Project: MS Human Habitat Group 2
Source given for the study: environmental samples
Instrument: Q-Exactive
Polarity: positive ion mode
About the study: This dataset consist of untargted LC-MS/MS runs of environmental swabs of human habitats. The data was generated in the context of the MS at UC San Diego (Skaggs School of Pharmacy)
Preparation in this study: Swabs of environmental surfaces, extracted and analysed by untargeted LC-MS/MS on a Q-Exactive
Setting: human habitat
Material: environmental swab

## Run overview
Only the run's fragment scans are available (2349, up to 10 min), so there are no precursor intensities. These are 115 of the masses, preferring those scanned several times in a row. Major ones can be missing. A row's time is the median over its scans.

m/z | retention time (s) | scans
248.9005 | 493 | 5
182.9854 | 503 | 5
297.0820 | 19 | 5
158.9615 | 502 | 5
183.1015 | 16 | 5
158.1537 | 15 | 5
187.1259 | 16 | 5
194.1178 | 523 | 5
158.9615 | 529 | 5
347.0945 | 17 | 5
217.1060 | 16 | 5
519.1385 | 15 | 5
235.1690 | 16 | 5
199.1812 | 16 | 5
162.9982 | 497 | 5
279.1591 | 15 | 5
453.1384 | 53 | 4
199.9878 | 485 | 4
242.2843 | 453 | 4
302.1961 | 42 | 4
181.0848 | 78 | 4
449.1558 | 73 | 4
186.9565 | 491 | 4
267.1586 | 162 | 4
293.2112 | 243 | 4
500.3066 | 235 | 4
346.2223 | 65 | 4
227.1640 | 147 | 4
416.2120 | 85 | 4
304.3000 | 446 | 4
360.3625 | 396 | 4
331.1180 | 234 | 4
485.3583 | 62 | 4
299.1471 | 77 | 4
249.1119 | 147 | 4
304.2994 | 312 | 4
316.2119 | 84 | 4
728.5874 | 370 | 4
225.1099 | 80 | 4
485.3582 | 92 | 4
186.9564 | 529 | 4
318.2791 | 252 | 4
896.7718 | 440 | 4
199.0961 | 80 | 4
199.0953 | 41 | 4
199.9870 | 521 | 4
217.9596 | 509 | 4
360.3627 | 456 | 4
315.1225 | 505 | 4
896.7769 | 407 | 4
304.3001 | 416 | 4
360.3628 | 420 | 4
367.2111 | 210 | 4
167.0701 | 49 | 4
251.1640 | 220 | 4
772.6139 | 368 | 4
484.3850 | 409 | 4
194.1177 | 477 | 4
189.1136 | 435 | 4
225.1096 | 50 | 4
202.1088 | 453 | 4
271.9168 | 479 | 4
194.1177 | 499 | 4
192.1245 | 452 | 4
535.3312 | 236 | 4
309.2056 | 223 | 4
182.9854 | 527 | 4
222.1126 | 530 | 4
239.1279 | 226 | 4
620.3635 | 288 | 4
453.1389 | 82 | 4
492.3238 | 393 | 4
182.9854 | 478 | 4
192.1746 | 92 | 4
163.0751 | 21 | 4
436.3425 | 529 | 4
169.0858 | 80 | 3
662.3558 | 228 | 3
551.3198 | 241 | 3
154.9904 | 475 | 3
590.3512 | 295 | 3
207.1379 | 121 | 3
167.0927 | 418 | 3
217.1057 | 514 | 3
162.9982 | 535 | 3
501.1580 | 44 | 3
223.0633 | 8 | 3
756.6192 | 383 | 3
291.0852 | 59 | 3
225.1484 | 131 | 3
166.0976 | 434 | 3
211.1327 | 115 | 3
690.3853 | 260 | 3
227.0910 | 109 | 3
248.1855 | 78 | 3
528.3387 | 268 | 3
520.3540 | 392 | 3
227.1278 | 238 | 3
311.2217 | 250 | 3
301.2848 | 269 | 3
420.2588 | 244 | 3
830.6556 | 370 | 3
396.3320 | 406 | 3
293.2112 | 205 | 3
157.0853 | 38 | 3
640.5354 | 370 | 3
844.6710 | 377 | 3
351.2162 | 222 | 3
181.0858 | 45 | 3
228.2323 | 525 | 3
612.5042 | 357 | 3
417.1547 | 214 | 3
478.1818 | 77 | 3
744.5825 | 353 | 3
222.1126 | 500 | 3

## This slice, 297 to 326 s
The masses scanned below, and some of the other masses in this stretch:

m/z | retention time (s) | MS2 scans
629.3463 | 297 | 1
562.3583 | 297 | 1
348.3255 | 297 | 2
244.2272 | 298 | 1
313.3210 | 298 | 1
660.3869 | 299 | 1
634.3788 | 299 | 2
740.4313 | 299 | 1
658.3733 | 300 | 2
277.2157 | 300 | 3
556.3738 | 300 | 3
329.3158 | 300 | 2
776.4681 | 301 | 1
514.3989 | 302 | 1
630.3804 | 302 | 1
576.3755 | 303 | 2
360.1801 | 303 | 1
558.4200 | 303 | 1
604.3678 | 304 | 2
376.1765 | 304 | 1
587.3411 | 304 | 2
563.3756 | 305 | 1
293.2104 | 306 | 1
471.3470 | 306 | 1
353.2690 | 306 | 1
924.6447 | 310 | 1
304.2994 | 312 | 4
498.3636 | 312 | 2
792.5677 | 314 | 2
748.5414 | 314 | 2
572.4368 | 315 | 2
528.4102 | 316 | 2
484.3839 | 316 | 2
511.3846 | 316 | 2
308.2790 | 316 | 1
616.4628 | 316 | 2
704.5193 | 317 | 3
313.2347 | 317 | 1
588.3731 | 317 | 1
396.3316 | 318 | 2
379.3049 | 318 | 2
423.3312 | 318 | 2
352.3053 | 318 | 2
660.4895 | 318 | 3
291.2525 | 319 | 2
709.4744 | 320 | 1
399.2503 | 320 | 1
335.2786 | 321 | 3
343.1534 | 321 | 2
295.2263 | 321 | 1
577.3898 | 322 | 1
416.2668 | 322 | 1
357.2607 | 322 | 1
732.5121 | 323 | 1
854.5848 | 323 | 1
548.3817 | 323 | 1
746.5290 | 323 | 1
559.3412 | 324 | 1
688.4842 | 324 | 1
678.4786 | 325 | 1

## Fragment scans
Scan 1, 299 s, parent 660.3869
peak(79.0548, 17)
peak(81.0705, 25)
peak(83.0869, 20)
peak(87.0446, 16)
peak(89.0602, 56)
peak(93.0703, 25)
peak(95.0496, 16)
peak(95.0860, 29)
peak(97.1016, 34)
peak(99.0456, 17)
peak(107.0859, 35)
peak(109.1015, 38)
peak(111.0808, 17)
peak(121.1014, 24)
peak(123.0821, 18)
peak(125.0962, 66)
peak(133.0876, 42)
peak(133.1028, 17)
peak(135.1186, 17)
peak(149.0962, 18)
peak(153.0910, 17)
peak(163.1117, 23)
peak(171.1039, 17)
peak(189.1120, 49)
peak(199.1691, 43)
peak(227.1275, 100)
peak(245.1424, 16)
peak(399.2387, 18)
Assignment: By mass alone: 125.0962 C8H13O+, 121.1014 C9H13+, 111.0808 C7H11O+, 109.1015 C8H13+, 107.0859 C8H11+, 97.1016 C7H13+, 95.0860 C7H11+, 95.0496 C6H7O+, 93.0703 C7H9+, 89.0602 C4H9O2+, 87.0446 C4H7O2+, 81.0705 C6H9+, 79.0548 C6H7+. Possible markers: 89.0602 (polyethylene glycol unit).

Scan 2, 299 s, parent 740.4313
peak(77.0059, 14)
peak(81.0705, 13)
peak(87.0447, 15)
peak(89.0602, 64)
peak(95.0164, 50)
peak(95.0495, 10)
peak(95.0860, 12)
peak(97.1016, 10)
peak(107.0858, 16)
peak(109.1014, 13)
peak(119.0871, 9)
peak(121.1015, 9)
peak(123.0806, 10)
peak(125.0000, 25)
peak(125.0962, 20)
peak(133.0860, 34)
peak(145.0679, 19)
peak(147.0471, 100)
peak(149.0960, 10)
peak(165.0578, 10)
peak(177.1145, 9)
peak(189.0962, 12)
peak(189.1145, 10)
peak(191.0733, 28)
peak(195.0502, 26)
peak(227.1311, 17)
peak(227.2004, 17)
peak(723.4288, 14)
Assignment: By mass alone: 125.0962 C8H13O+, 123.0806 C8H11O+, 121.1015 C9H13+, 109.1014 C8H13+, 107.0858 C8H11+, 97.1016 C7H13+, 95.0860 C7H11+, 95.0495 C6H7O+, 89.0602 C4H9O2+, 87.0447 C4H7O2+, 81.0705 C6H9+. Possible markers: 89.0602 (polyethylene glycol unit).

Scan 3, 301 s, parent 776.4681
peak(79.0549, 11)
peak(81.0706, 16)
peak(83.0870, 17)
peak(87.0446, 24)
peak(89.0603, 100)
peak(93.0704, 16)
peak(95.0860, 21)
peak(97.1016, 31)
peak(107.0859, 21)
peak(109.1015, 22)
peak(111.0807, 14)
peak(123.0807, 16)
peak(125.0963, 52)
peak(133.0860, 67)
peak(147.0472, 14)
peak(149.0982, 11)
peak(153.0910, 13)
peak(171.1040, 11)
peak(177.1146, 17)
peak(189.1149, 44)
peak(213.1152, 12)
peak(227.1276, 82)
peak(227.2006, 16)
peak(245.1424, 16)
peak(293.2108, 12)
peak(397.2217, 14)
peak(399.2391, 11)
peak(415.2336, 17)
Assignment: By mass alone: 125.0963 C8H13O+, 123.0807 C8H11O+, 111.0807 C7H11O+, 109.1015 C8H13+, 107.0859 C8H11+, 97.1016 C7H13+, 95.0860 C7H11+, 93.0704 C7H9+, 89.0603 C4H9O2+, 87.0446 C4H7O2+, 81.0706 C6H9+, 79.0549 C6H7+. Possible markers: 89.0603 (polyethylene glycol unit).

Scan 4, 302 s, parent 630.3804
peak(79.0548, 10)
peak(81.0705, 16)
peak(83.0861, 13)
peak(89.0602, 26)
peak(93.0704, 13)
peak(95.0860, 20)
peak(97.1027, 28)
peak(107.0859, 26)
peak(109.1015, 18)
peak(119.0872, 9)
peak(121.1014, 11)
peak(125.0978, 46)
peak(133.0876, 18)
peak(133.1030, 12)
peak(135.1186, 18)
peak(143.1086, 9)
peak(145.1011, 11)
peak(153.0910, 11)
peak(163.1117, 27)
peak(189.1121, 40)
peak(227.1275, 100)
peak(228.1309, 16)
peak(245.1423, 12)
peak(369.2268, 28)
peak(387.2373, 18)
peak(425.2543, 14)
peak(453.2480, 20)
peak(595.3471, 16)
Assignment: Likely formula C32H52O11 ([M+NH4]+, ion C32H56NO11+).
Fragment ions: m/z 595.3471 C32H51O10+ loss of H2O + NH3 | m/z 453.2480 C24H37O8+ | m/z 425.2543 C23H37O7+ | m/z 387.2373 C20H35O7+ | m/z 369.2268 C20H33O6+ | m/z 245.1423 C15H19NO2+• | m/z 227.1275 C12H19O4+ | m/z 189.1121 C9H17O4+ | m/z 163.1117 C11H15O+ | m/z 153.0910 C9H13O2+ | m/z 145.1011 C11H13+ | m/z 121.1014 C9H13+ | m/z 109.1015 C8H13+ | m/z 107.0859 C8H11+ | m/z 95.0860 C7H11+ | m/z 93.0704 C7H9+ | m/z 89.0602 C4H9O2+ | m/z 83.0861 C6H11+ | m/z 81.0705 C6H9+ | m/z 79.0548 C6H7+

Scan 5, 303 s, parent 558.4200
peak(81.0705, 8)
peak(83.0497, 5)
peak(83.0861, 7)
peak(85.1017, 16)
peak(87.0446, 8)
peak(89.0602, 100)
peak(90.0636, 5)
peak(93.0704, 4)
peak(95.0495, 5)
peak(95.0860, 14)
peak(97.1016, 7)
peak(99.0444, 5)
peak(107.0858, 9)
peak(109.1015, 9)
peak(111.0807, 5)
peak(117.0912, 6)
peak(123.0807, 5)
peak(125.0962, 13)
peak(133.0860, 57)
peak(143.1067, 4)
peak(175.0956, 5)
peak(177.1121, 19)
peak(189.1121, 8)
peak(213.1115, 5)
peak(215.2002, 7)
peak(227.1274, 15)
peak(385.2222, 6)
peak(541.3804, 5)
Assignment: Tentatively CCCCCCCCCOCCOCCOCCOCCOCCOCCOCCOCCOCCO (C27H56O10, [M+NH4]+). Class: Organooxygen compounds. This scan alone may not settle the call.
Fragment ions: m/z 227.1274 C12H19O4+ | m/z 215.2002 C13H27O2+ | m/z 213.1115 C11H17O4+ | m/z 189.1121 C9H17O4+ | m/z 177.1121 C8H17O4+ | m/z 143.1067 C8H15O2+ | m/z 125.0962 C8H13O+ | m/z 123.0807 C8H11O+ | m/z 117.0912 C6H13O2+ | m/z 111.0807 C7H11O+ | m/z 109.1015 C8H13+ | m/z 107.0858 C8H11+ | m/z 99.0444 C5H7O2+ | m/z 97.1016 C7H13+ | m/z 95.0860 C7H11+ | m/z 95.0495 C6H7O+ | m/z 93.0704 C7H9+ | m/z 89.0602 C4H9O2+ | m/z 87.0446 C4H7O2+ | m/z 85.1017 C6H13+ | m/z 83.0861 C6H11+ | m/z 83.0497 C5H7O+ | m/z 81.0705 C6H9+
Ranked candidates for C27H56O10 [M+NH4]+: CCCCCCCCCOCCOCCOCCOCCOCCOCCOCCOCCOCCO (0.53) | other (0.47)

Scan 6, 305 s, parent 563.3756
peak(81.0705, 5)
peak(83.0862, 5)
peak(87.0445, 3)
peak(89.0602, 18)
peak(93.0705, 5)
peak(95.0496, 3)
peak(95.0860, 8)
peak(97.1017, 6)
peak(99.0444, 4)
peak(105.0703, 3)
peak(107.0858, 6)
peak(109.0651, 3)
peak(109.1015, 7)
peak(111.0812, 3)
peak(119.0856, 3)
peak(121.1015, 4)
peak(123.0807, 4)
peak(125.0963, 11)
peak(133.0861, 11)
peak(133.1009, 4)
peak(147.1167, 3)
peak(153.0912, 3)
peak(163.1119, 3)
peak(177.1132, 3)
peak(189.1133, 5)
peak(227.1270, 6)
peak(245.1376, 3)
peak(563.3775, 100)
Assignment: Elutes with scan 5, and the two masses fit one molecule, C27H56O10, as [M+NH4]+ there and [M+Na]+ here. Tentatively CCCCCCCCCOCCOCCOCCOCCOCCOCCOCCOCCOCCO (C27H56O10, [M+Na]+). Class: Organooxygen compounds. This ion alone may not settle the call.
Fragment ions: m/z 563.3775 C27H56NaO10+ precursor | m/z 227.1270 C12H19O4+ | m/z 189.1133 C9H17O4+ | m/z 177.1132 C8H17O4+ | m/z 163.1119 C11H15O+ | m/z 153.0912 C9H13O2+ | m/z 147.1167 C11H15+ | m/z 125.0963 C8H13O+ | m/z 123.0807 C8H11O+ | m/z 121.1015 C9H13+ | m/z 119.0856 C9H11+ | m/z 111.0812 C7H11O+ | m/z 109.1015 C8H13+ | m/z 109.0651 C7H9O+ | m/z 107.0858 C8H11+ | m/z 105.0703 C8H9+ | m/z 99.0444 C5H7O2+ | m/z 97.1017 C7H13+ | m/z 95.0860 C7H11+ | m/z 95.0496 C6H7O+ | m/z 93.0705 C7H9+ | m/z 89.0602 C4H9O2+ | m/z 87.0445 C4H7O2+ | m/z 83.0862 C6H11+ | m/z 81.0705 C6H9+

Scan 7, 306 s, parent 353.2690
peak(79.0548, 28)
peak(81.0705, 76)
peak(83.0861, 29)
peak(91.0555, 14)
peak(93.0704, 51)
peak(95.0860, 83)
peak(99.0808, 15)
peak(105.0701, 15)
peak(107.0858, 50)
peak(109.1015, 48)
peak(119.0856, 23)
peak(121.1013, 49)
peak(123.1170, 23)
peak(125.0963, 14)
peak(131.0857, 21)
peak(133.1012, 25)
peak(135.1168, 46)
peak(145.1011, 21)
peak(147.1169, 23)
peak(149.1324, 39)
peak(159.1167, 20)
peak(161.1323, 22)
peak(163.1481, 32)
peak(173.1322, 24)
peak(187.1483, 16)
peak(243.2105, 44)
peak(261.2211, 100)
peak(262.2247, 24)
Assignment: Tentatively the lipid MG 18:3 (C21H36O4, [M+H]+).
Fragment ions: m/z 261.2211 C18H29O+ loss of C3H8O3 | m/z 243.2105 C18H27+ | m/z 187.1483 C14H19+ | m/z 173.1322 C13H17+ | m/z 163.1481 C12H19+ | m/z 161.1323 C12H17+ | m/z 159.1167 C12H15+ | m/z 149.1324 C11H17+ | m/z 147.1169 C11H15+ | m/z 145.1011 C11H13+ | m/z 135.1168 C10H15+ | m/z 131.0857 C10H11+ | m/z 125.0963 C8H13O+ | m/z 123.1170 C9H15+ | m/z 121.1013 C9H13+ | m/z 119.0856 C9H11+ | m/z 109.1015 C8H13+ | m/z 107.0858 C8H11+ | m/z 105.0701 C8H9+ | m/z 99.0808 C6H11O+ | m/z 95.0860 C7H11+ | m/z 93.0704 C7H9+ | m/z 83.0861 C6H11+ | m/z 81.0705 C6H9+ | m/z 79.0548 C6H7+

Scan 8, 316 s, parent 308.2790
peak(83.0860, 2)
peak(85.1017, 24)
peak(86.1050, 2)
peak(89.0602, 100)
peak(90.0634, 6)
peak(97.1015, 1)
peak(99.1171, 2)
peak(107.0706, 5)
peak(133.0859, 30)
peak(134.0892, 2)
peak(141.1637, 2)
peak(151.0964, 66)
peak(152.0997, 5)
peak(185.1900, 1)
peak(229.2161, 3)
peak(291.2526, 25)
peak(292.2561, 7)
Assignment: [M+NH4]+ of C16H34O4; a weak lead is 2-[2-(2-decoxyethoxy)ethoxy]ethanol, CCCCCCCCCCOCCOCCOCCO or something close to it.
Fragment ions: m/z 291.2526 C16H35O4+ loss of NH3 | m/z 151.0964 C6H15O4+ | m/z 107.0706 C4H11O3+ | m/z 85.1017 C6H13+

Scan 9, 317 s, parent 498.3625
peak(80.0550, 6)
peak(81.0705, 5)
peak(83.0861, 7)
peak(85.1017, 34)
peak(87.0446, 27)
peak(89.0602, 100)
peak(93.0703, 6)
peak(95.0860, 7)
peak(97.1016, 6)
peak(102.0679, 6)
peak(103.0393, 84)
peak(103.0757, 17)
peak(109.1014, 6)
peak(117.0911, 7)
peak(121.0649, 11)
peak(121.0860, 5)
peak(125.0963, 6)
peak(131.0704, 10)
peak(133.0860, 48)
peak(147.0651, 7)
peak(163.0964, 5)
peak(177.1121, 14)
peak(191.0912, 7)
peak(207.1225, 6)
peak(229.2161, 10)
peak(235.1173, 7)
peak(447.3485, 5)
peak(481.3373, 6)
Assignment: [M+NH4]+ of C24H48O9; a weak lead is CCCCCCCCCCOCCOCCOCCOCCOCCOCCOCC(=O)O or something close to it.
Fragment ions: m/z 481.3373 C24H49O9+ loss of NH3 | m/z 235.1173 C10H19O6+ | m/z 229.2161 C14H29O2+ | m/z 207.1225 C9H19O5+ | m/z 191.0912 C8H15O5+ | m/z 177.1121 C8H17O4+ | m/z 163.0964 C7H15O4+ | m/z 147.0651 C6H11O4+ | m/z 131.0704 C6H11O3+ | m/z 125.0963 C8H13O+ | m/z 121.0860 C5H13O3+ | m/z 121.0649 C8H9O+ | m/z 117.0911 C6H13O2+ | m/z 109.1014 C8H13+ | m/z 103.0757 C5H11O2+ | m/z 103.0393 C4H7O3+ | m/z 97.1016 C7H13+ | m/z 95.0860 C7H11+ | m/z 93.0703 C7H9+ | m/z 89.0602 C4H9O2+ | m/z 87.0446 C4H7O2+ | m/z 85.1017 C6H13+ | m/z 83.0861 C6H11+ | m/z 81.0705 C6H9+

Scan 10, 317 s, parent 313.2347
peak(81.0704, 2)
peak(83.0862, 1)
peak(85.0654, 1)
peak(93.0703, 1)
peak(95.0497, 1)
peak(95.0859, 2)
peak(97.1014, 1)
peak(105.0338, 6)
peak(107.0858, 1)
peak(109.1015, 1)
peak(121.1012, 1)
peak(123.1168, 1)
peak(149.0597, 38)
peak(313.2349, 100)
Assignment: Comes out with scan 8, and the two masses fit one molecule, C16H34O4, as [M+NH4]+ there and [M+Na]+ here. That would make the ion C16H34NaO4+.

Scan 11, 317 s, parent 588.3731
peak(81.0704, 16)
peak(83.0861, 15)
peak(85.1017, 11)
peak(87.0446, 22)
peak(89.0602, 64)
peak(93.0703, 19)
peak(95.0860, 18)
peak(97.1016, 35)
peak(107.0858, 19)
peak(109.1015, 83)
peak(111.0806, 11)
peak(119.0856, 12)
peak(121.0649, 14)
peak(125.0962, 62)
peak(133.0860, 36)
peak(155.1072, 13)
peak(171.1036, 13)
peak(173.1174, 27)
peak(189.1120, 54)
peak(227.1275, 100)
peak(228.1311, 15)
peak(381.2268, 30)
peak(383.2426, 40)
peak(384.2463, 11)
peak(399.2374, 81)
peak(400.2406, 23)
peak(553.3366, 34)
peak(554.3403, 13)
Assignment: Tentative composition C30H54NO10+.
Fragment ions: m/z 553.3366 C30H49O9+ loss of H2O + NH3 | m/z 399.2374 C21H35O7+ | m/z 383.2426 C21H35O6+ | m/z 381.2268 C21H33O6+ | m/z 227.1275 C12H19O4+ | m/z 189.1120 C9H17O4+ | m/z 173.1174 C9H17O3+ | m/z 171.1036 C12H13N+• | m/z 155.1072 C9H15O2+ | m/z 125.0962 C8H13O+ | m/z 121.0649 C8H9O+ | m/z 119.0856 C9H11+ | m/z 111.0806 C7H11O+ | m/z 109.1015 C8H13+ | m/z 107.0858 C8H11+ | m/z 97.1016 C7H13+ | m/z 95.0860 C7H11+ | m/z 93.0703 C7H9+ | m/z 89.0602 C4H9O2+ | m/z 87.0446 C4H7O2+ | m/z 85.1017 C6H13+ | m/z 83.0861 C6H11+ | m/z 81.0704 C6H9+

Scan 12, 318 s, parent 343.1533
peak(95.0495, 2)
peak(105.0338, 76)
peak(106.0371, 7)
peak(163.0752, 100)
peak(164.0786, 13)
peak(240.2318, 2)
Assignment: Tentatively Di(propylene glycol) dibenzoate, CC(COCC(C)OC(=O)c1ccccc1)OC(=O)c1ccccc1 (C20H22O5, [M+H]+).
Fragment ions: m/z 163.0752 C10H11O2+ | m/z 105.0338 C7H5O+
Ranked candidates for C20H22O5 [M+H]+: Di(propylene glycol) dibenzoate, CC(COCC(C)OC(=O)c1ccccc1)OC(=O)c1ccccc1 (0.61) | 2-(2-benzoyloxypropoxy)propyl benzoate, CC(COC(=O)c1ccccc1)OCC(C)OC(=O)c1ccccc1 (0.11) | 3-(3-benzoyloxypropoxy)propyl benzoate, O=C(OCCCOCCCOC(=O)c1ccccc1)c1ccccc1 (0.10) | 2-(1-benzoyloxypropan-2-yloxy)propyl benzoate, CC(COC(=O)c1ccccc1)OC(C)COC(=O)c1ccccc1 (0.09) | other (0.09)

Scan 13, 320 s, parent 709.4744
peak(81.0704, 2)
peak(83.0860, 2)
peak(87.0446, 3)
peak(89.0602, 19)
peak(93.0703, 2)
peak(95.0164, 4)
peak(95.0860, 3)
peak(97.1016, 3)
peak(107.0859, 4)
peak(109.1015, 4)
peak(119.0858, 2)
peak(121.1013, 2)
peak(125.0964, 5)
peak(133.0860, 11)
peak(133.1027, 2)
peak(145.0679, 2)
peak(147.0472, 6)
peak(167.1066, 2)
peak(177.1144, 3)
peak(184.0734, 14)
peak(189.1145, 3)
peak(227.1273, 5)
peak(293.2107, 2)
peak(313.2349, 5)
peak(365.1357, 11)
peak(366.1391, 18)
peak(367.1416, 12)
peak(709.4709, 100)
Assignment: By mass alone: 125.0964 C8H13O+, 121.1013 C9H13+, 119.0858 C9H11+, 109.1015 C8H13+, 107.0859 C8H11+, 97.1016 C7H13+, 95.0860 C7H11+, 93.0703 C7H9+, 89.0602 C4H9O2+, 87.0446 C4H7O2+, 83.0860 C6H11+, 81.0704 C6H9+. Possible markers: 89.0602 (polyethylene glycol unit).

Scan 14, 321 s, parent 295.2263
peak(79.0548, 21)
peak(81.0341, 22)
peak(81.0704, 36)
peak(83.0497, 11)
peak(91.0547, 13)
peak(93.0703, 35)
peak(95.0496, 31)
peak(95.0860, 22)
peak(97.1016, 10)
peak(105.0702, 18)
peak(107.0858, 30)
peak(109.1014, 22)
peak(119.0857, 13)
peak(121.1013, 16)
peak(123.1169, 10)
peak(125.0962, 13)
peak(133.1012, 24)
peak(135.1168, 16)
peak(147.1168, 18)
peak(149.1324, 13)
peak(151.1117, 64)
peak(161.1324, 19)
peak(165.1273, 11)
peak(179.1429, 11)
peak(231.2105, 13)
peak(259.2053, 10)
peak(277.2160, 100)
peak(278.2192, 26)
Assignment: Tentatively the lipid FA 18:3;O (C18H30O3, [M+H]+).
Fragment ions: m/z 277.2160 C18H29O2+ loss of H2O | m/z 259.2053 C18H27O+ loss of 2 H2O | m/z 231.2105 C17H27+ loss of CH2O2 + H2O | m/z 179.1429 C12H19O+ | m/z 165.1273 C11H17O+ | m/z 161.1324 C12H17+ | m/z 151.1117 C10H15O+ | m/z 149.1324 C11H17+ | m/z 147.1168 C11H15+ | m/z 135.1168 C10H15+ | m/z 125.0962 C8H13O+ | m/z 123.1169 C9H15+ | m/z 121.1013 C9H13+ | m/z 119.0857 C9H11+ | m/z 109.1014 C8H13+ | m/z 107.0858 C8H11+ | m/z 105.0702 C8H9+ | m/z 97.1016 C7H13+ | m/z 95.0860 C7H11+ | m/z 95.0496 C6H7O+ | m/z 93.0703 C7H9+ | m/z 91.0547 C7H7+ | m/z 83.0497 C5H7O+ | m/z 81.0704 C6H9+ | m/z 81.0341 C5H5O+ | m/z 79.0548 C6H7+

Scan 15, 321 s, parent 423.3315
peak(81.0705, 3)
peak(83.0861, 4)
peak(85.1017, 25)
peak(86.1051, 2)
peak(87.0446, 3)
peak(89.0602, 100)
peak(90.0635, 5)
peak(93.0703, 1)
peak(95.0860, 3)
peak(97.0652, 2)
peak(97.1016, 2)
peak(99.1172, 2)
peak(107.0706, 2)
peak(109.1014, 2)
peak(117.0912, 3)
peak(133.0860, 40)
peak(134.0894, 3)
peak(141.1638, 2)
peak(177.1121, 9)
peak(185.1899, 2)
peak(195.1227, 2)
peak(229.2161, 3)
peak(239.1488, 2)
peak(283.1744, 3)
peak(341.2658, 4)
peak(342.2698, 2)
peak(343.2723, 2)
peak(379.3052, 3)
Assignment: [M+H]+ of C22H46O7; a weak lead is CCCCCCCCCCOCCOCCOCCOCCOCCOCCO or something close to it. Class: Organooxygen compounds.
Fragment ions: m/z 177.1121 C8H17O4+ | m/z 89.0602 C4H9O2+ | m/z 85.1017 C6H13+ | m/z 83.0861 C6H11+

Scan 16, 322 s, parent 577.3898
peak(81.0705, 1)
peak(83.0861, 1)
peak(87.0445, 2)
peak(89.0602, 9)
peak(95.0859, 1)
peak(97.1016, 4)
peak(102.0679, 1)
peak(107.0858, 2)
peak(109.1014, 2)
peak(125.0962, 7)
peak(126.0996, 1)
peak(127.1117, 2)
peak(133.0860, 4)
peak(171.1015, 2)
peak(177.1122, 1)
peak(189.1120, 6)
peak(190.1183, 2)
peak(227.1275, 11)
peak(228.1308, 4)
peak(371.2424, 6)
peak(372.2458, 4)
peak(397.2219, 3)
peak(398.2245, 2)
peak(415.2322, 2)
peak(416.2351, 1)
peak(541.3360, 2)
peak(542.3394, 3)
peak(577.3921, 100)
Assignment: By mass alone: 125.0962 C8H13O+, 109.1014 C8H13+, 107.0858 C8H11+, 97.1016 C7H13+, 95.0859 C7H11+, 89.0602 C4H9O2+, 87.0445 C4H7O2+, 83.0861 C6H11+, 81.0705 C6H9+. Possible markers: 89.0602 (polyethylene glycol unit).

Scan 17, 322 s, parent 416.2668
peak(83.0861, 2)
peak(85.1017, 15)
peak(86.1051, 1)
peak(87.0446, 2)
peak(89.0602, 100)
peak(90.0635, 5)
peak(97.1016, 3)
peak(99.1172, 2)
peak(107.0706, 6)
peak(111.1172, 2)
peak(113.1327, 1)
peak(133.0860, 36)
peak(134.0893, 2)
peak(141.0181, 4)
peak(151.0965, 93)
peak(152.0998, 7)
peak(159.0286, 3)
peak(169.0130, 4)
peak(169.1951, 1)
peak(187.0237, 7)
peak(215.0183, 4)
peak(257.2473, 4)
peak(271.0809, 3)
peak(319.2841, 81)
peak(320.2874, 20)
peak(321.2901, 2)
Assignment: Likely 2-[2-(2-dodecoxyethoxy)ethoxy]ethyl hydrogen sulfate, CCCCCCCCCCCCOCCOCCOCCOS(=O)(=O)O or a close isomer (C18H38O7S, [M+NH4]+). Class: Organic sulfuric acids and derivatives.
Fragment ions: m/z 319.2841 C18H39O4+ loss of H3NO3S | m/z 151.0965 C6H15O4+ | m/z 107.0706 C4H11O3+ | m/z 89.0602 C4H9O2+ | m/z 85.1017 C6H13+

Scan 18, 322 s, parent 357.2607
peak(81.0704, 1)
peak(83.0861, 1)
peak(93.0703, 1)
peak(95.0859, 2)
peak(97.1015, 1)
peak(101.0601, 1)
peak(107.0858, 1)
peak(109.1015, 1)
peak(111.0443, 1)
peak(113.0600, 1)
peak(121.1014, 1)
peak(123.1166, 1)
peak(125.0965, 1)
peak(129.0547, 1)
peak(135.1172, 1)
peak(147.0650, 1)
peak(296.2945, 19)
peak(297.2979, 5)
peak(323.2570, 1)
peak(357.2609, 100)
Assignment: Tentative composition C18H38NaO5+.

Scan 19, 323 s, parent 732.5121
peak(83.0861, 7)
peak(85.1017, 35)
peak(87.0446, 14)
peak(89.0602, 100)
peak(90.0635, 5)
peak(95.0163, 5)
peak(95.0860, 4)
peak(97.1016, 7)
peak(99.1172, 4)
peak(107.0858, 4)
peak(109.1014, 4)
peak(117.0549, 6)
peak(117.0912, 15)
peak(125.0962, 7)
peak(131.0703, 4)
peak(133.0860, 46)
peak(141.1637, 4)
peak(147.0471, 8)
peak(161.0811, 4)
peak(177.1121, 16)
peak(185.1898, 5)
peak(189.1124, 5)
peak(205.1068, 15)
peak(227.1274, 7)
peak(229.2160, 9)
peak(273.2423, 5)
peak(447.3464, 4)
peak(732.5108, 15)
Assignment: Tentative composition C35H74NO14+.
Fragment ions: m/z 732.5108 C35H74NO14+ precursor | m/z 273.2423 C16H33O3+ | m/z 229.2160 C14H29O2+ | m/z 227.1274 C12H19O4+ | m/z 205.1068 C9H17O5+ | m/z 189.1124 C9H17O4+ | m/z 185.1898 C12H25O+ | m/z 177.1121 C8H17O4+ | m/z 141.1637 C10H21+ | m/z 125.0962 C8H13O+ | m/z 117.0912 C6H13O2+ | m/z 117.0549 C5H9O3+ | m/z 109.1014 C8H13+ | m/z 107.0858 C8H11+ | m/z 97.1016 C7H13+ | m/z 89.0602 C4H9O2+ | m/z 87.0446 C4H7O2+ | m/z 85.1017 C6H13+ | m/z 83.0861 C6H11+
Ranked candidates for C35H70O14 [M+NH4]+: CCCCCCCCCCOCCOCCOCCOCCOCCOCCOCCOCCOCCOCCOCCOCCC(=O)O (0.24) | CCCCCCCCCCOCCOCCOCCOCCOCCOCCOCCOCCOCCOCCOCCOCC(=O)OC (0.15) | other (0.61)

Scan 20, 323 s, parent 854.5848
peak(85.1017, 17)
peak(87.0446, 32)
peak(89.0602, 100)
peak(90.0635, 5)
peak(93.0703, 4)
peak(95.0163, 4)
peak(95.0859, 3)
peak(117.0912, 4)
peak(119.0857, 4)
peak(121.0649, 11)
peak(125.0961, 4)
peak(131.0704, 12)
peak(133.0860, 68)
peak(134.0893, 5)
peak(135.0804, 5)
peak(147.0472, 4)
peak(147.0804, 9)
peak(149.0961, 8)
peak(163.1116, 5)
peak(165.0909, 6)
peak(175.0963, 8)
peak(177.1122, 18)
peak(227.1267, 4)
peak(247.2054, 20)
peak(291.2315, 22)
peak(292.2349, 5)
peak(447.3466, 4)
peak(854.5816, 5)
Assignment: [M+NH4]+ of C43H80O15; a weak lead is CCCCCCCCCc1ccc(OCCOCCOCCOCCOCCOCCOCCOCCOCCOCCOCCOCCOCCOCCO)cc1 or something close to it.
Fragment ions: m/z 854.5816 C43H84NO15+ precursor | m/z 447.3466 C28H47O4+ | m/z 291.2315 C19H31O2+ | m/z 247.2054 C17H27O+ | m/z 177.1122 C8H17O4+ | m/z 175.0963 C8H15O4+ | m/z 165.0909 C10H13O2+ | m/z 163.1116 C11H15O+ | m/z 149.0961 C10H13O+ | m/z 147.0804 C10H11O+ | m/z 135.0804 C9H11O+ | m/z 131.0704 C6H11O3+ | m/z 121.0649 C8H9O+ | m/z 93.0703 C7H9+ | m/z 89.0602 C4H9O2+ | m/z 87.0446 C4H7O2+ | m/z 85.1017 C6H13+
Ranked candidates for C43H80O15 [M+NH4]+: CCCCCCCCCc1ccc(OCCOCCOCCOCCOCCOCCOCCOCCOCCOCCOCCOCCOCCOCCO)cc1 (0.33) | CCC(C)CCC(CC)c1ccc(OCCOCCOCCOCCOCCOCCOCCOCCOCCOCCOCCOCCOCCOCCO)cc1 (0.06) | CCCCCCC(C)(C)c1ccc(OCCOCCOCCOCCOCCOCCOCCOCCOCCOCCOCCOCCOCCOCCO)cc1 (0.04) | other (0.57)

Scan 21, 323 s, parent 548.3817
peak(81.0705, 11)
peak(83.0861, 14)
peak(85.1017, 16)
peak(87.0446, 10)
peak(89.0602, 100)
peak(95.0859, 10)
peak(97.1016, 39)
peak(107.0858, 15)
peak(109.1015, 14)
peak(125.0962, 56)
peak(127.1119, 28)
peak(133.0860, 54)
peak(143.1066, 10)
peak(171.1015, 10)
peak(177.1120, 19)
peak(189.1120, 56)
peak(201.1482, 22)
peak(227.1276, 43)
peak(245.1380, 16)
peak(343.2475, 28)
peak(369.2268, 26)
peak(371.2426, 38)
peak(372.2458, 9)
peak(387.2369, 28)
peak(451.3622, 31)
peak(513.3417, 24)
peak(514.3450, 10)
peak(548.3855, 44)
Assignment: Tentative composition C28H54NO9+.
Fragment ions: m/z 548.3855 C28H54NO9+ precursor | m/z 513.3417 C28H49O8+ loss of H2O + NH3 | m/z 451.3622 C24H51O7+ loss of C4H3NO2 | m/z 387.2369 C20H35O7+ | m/z 371.2426 C20H35O6+ | m/z 343.2475 C19H35O5+ | m/z 245.1380 C12H21O5+ | m/z 227.1276 C12H19O4+ | m/z 201.1482 C11H21O3+ | m/z 189.1120 C9H17O4+ | m/z 177.1120 C8H17O4+ | m/z 171.1015 C9H15O3+ | m/z 143.1066 C8H15O2+ | m/z 127.1119 C8H15O+ | m/z 125.0962 C8H13O+ | m/z 109.1015 C8H13+ | m/z 107.0858 C8H11+ | m/z 97.1016 C7H13+ | m/z 95.0859 C7H11+ | m/z 89.0602 C4H9O2+ | m/z 87.0446 C4H7O2+ | m/z 85.1017 C6H13+ | m/z 83.0861 C6H11+ | m/z 81.0705 C6H9+

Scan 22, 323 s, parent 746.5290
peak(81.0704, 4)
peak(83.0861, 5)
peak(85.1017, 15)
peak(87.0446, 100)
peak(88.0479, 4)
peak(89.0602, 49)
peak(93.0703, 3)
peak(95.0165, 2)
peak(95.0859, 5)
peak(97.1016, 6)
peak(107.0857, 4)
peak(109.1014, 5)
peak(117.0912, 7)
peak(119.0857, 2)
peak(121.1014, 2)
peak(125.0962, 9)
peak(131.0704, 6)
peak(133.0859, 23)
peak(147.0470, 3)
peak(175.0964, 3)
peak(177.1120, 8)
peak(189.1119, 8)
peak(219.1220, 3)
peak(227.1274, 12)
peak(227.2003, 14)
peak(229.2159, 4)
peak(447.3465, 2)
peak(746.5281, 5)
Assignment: Likely formula C36H72O14 ([M+NH4]+, ion C36H76NO14+). This scan alone may not settle the call.
Fragment ions: m/z 746.5281 C36H76NO14+ precursor | m/z 227.2003 C14H27O2+ | m/z 227.1274 C12H19O4+ | m/z 189.1119 C9H17O4+ | m/z 177.1120 C8H17O4+ | m/z 131.0704 C6H11O3+ | m/z 125.0962 C8H13O+ | m/z 117.0912 C6H13O2+ | m/z 109.1014 C8H13+ | m/z 107.0857 C8H11+ | m/z 97.1016 C7H13+ | m/z 95.0859 C7H11+ | m/z 89.0602 C4H9O2+ | m/z 87.0446 C4H7O2+ | m/z 85.1017 C6H13+ | m/z 83.0861 C6H11+
Ranked candidates for C36H72O14 [M+NH4]+: CCCCCCCCCCCC(=O)OCCOCCOCCOCCOCCOCCOCCOCCOCCOCCOCCOCCO (0.50) | other (0.50)

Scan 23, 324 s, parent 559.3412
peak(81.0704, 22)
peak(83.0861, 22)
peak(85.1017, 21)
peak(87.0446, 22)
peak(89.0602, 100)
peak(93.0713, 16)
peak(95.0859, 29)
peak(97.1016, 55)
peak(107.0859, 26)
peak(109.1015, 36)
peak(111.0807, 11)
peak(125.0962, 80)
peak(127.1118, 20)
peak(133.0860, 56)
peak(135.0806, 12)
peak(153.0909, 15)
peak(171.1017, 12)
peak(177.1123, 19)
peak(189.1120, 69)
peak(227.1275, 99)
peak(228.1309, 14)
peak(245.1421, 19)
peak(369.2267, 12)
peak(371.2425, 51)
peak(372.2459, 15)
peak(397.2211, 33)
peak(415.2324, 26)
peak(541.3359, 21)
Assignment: By mass alone: 135.0806 C9H11O+, 125.0962 C8H13O+, 111.0807 C7H11O+, 109.1015 C8H13+, 107.0859 C8H11+, 97.1016 C7H13+, 95.0859 C7H11+, 89.0602 C4H9O2+, 87.0446 C4H7O2+, 85.1017 C6H13+, 83.0861 C6H11+, 81.0704 C6H9+. Possible markers: 89.0602 (polyethylene glycol unit).

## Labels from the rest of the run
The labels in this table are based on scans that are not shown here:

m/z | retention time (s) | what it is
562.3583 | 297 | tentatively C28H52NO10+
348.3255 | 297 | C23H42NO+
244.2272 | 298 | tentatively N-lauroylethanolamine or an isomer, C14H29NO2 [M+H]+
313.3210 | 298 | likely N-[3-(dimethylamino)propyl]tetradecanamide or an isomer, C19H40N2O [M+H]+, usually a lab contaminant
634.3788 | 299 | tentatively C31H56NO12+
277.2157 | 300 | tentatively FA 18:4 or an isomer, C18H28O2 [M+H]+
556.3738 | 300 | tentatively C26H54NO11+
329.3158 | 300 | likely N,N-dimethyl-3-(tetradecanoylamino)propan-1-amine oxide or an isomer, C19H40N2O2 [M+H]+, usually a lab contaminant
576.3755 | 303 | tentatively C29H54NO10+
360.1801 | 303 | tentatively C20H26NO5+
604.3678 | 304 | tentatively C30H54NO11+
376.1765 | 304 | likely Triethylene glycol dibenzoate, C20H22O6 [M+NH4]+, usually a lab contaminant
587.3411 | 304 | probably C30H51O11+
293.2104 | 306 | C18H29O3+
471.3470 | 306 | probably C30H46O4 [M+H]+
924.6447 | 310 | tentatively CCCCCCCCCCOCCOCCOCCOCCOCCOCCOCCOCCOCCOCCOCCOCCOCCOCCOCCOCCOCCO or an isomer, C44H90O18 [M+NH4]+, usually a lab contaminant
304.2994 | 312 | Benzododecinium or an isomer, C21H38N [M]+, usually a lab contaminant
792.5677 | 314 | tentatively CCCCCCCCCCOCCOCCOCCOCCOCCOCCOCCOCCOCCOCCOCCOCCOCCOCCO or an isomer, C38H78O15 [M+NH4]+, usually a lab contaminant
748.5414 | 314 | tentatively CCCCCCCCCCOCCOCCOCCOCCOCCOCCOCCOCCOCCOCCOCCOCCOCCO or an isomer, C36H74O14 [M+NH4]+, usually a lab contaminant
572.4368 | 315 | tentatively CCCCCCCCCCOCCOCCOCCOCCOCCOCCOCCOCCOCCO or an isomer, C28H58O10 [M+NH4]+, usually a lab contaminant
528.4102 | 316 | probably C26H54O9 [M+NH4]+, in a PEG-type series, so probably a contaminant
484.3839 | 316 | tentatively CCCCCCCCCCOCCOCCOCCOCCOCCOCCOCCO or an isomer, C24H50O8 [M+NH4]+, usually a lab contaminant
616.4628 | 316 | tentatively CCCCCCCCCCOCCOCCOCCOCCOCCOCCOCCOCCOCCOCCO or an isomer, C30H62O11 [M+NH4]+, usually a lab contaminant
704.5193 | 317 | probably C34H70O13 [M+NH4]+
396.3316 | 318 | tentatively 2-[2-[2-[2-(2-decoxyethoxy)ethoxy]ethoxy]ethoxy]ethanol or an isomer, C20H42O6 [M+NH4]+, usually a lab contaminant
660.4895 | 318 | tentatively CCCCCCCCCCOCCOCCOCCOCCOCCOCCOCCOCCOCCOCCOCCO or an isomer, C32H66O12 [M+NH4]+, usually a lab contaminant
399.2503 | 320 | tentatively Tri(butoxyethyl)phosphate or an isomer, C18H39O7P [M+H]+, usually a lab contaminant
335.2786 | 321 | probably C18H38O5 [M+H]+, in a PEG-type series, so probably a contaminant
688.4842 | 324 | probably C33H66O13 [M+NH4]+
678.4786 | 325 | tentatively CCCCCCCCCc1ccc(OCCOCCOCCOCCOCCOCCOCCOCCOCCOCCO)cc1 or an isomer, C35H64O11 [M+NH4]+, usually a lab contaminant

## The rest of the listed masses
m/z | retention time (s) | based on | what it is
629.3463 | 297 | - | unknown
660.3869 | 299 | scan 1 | unknown
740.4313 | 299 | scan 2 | unknown
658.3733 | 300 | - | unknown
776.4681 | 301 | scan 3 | unknown
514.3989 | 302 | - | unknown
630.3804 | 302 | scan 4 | probably C32H52O11 [M+NH4]+
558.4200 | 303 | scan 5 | tentatively CCCCCCCCCOCCOCCOCCOCCOCCOCCOCCOCCOCCO, C27H56O10 [M+NH4]+, usually a lab contaminant
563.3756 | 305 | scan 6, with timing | probably [M+Na]+ of the molecule that gives 558.4200 (tentatively CCCCCCCCCOCCOCCOCCOCCOCCOCCOCCOCCOCCO), usually a lab contaminant
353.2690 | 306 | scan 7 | tentatively MG 18:3, C21H36O4 [M+H]+
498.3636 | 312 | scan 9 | tentatively CCCCCCCCCCOCCOCCOCCOCCOCCOCCOCC(=O)O or an isomer, C24H48O9 [M+NH4]+, usually a lab contaminant
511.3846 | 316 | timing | probably [M+H]+ of the molecule that gives 528.4102 (C26H54O9), in a PEG-type series, so probably a contaminant
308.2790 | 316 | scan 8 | tentatively 2-[2-(2-decoxyethoxy)ethoxy]ethanol or an isomer, C16H34O4 [M+NH4]+, usually a lab contaminant
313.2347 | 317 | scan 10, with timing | probably [M+Na]+ of the molecule that gives 308.2790 (tentatively 2-[2-(2-decoxyethoxy)ethoxy]ethanol or an isomer), usually a lab contaminant
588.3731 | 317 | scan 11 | tentatively C30H54NO10+
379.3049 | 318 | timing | probably [M+H]+ of the molecule that gives 396.3316 (C20H42O6), usually a lab contaminant
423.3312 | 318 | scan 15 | tentatively CCCCCCCCCCOCCOCCOCCOCCOCCOCCO or an isomer, C22H46O7 [M+H]+, usually a lab contaminant
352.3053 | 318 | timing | probably [M+NH4]+ of the molecule that gives 335.2786 (C18H38O5), in a PEG-type series, so probably a contaminant
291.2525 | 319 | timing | probably [M+H]+ of the molecule that gives 308.2790 (tentatively 2-[2-(2-decoxyethoxy)ethoxy]ethanol or an isomer), usually a lab contaminant
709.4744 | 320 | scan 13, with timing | probably [M+Na]+ of the molecule that gives 704.5193 (C34H70O13)
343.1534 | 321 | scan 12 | tentatively Di(propylene glycol) dibenzoate, C20H22O5 [M+H]+, usually a lab contaminant
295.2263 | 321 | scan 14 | tentatively FA 18:3;O, C18H30O3 [M+H]+
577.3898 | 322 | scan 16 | unknown
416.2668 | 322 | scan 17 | likely 2-[2-(2-dodecoxyethoxy)ethoxy]ethyl hydrogen sulfate or an isomer, C18H38O7S [M+NH4]+, usually a lab contaminant
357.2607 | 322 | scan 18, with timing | probably [M+Na]+ of the molecule that gives 335.2786 (C18H38O5), in a PEG-type series, so probably a contaminant
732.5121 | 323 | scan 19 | tentatively C35H74NO14+
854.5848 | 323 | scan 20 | tentatively CCCCCCCCCc1ccc(OCCOCCOCCOCCOCCOCCOCCOCCOCCOCCOCCOCCOCCOCCO)cc1 or an isomer, C43H80O15 [M+NH4]+, usually a lab contaminant
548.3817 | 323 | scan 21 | tentatively C28H54NO9+
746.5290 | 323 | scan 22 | probably C36H72O14 [M+NH4]+
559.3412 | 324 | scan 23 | unknown

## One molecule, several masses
- At 303 s, 2 masses probably come from one molecule, tentatively CCCCCCCCCOCCOCCOCCOCCOCCOCCOCCOCCOCCO (C27H56O10), usually a lab contaminant: 558.4200 [M+NH4]+ and 563.3756 [M+Na]+.
- At 316 s, 2 masses probably come from one molecule, C26H54O9, in a PEG-type series, so probably a contaminant: 528.4102 [M+NH4]+ and 511.3846 [M+H]+.
- At 316 s, 3 masses probably come from one molecule, tentatively 2-[2-(2-decoxyethoxy)ethoxy]ethanol or an isomer (C16H34O4), usually a lab contaminant: 308.2790 [M+NH4]+, 291.2525 [M+H]+ and 313.2347 [M+Na]+.
- At 317 s, 2 masses probably come from one molecule, C34H70O13: 704.5193 [M+NH4]+ and 709.4744 [M+Na]+.
- At 318 s, 2 masses probably come from one molecule, tentatively 2-[2-[2-[2-(2-decoxyethoxy)ethoxy]ethoxy]ethoxy]ethanol or an isomer (C20H42O6), usually a lab contaminant: 396.3316 [M+NH4]+ and 379.3049 [M+H]+.
- At 321 s, 3 masses probably come from one molecule, C18H38O5, in a PEG-type series, so probably a contaminant: 335.2786 [M+H]+, 357.2607 [M+Na]+ and 352.3053 [M+NH4]+.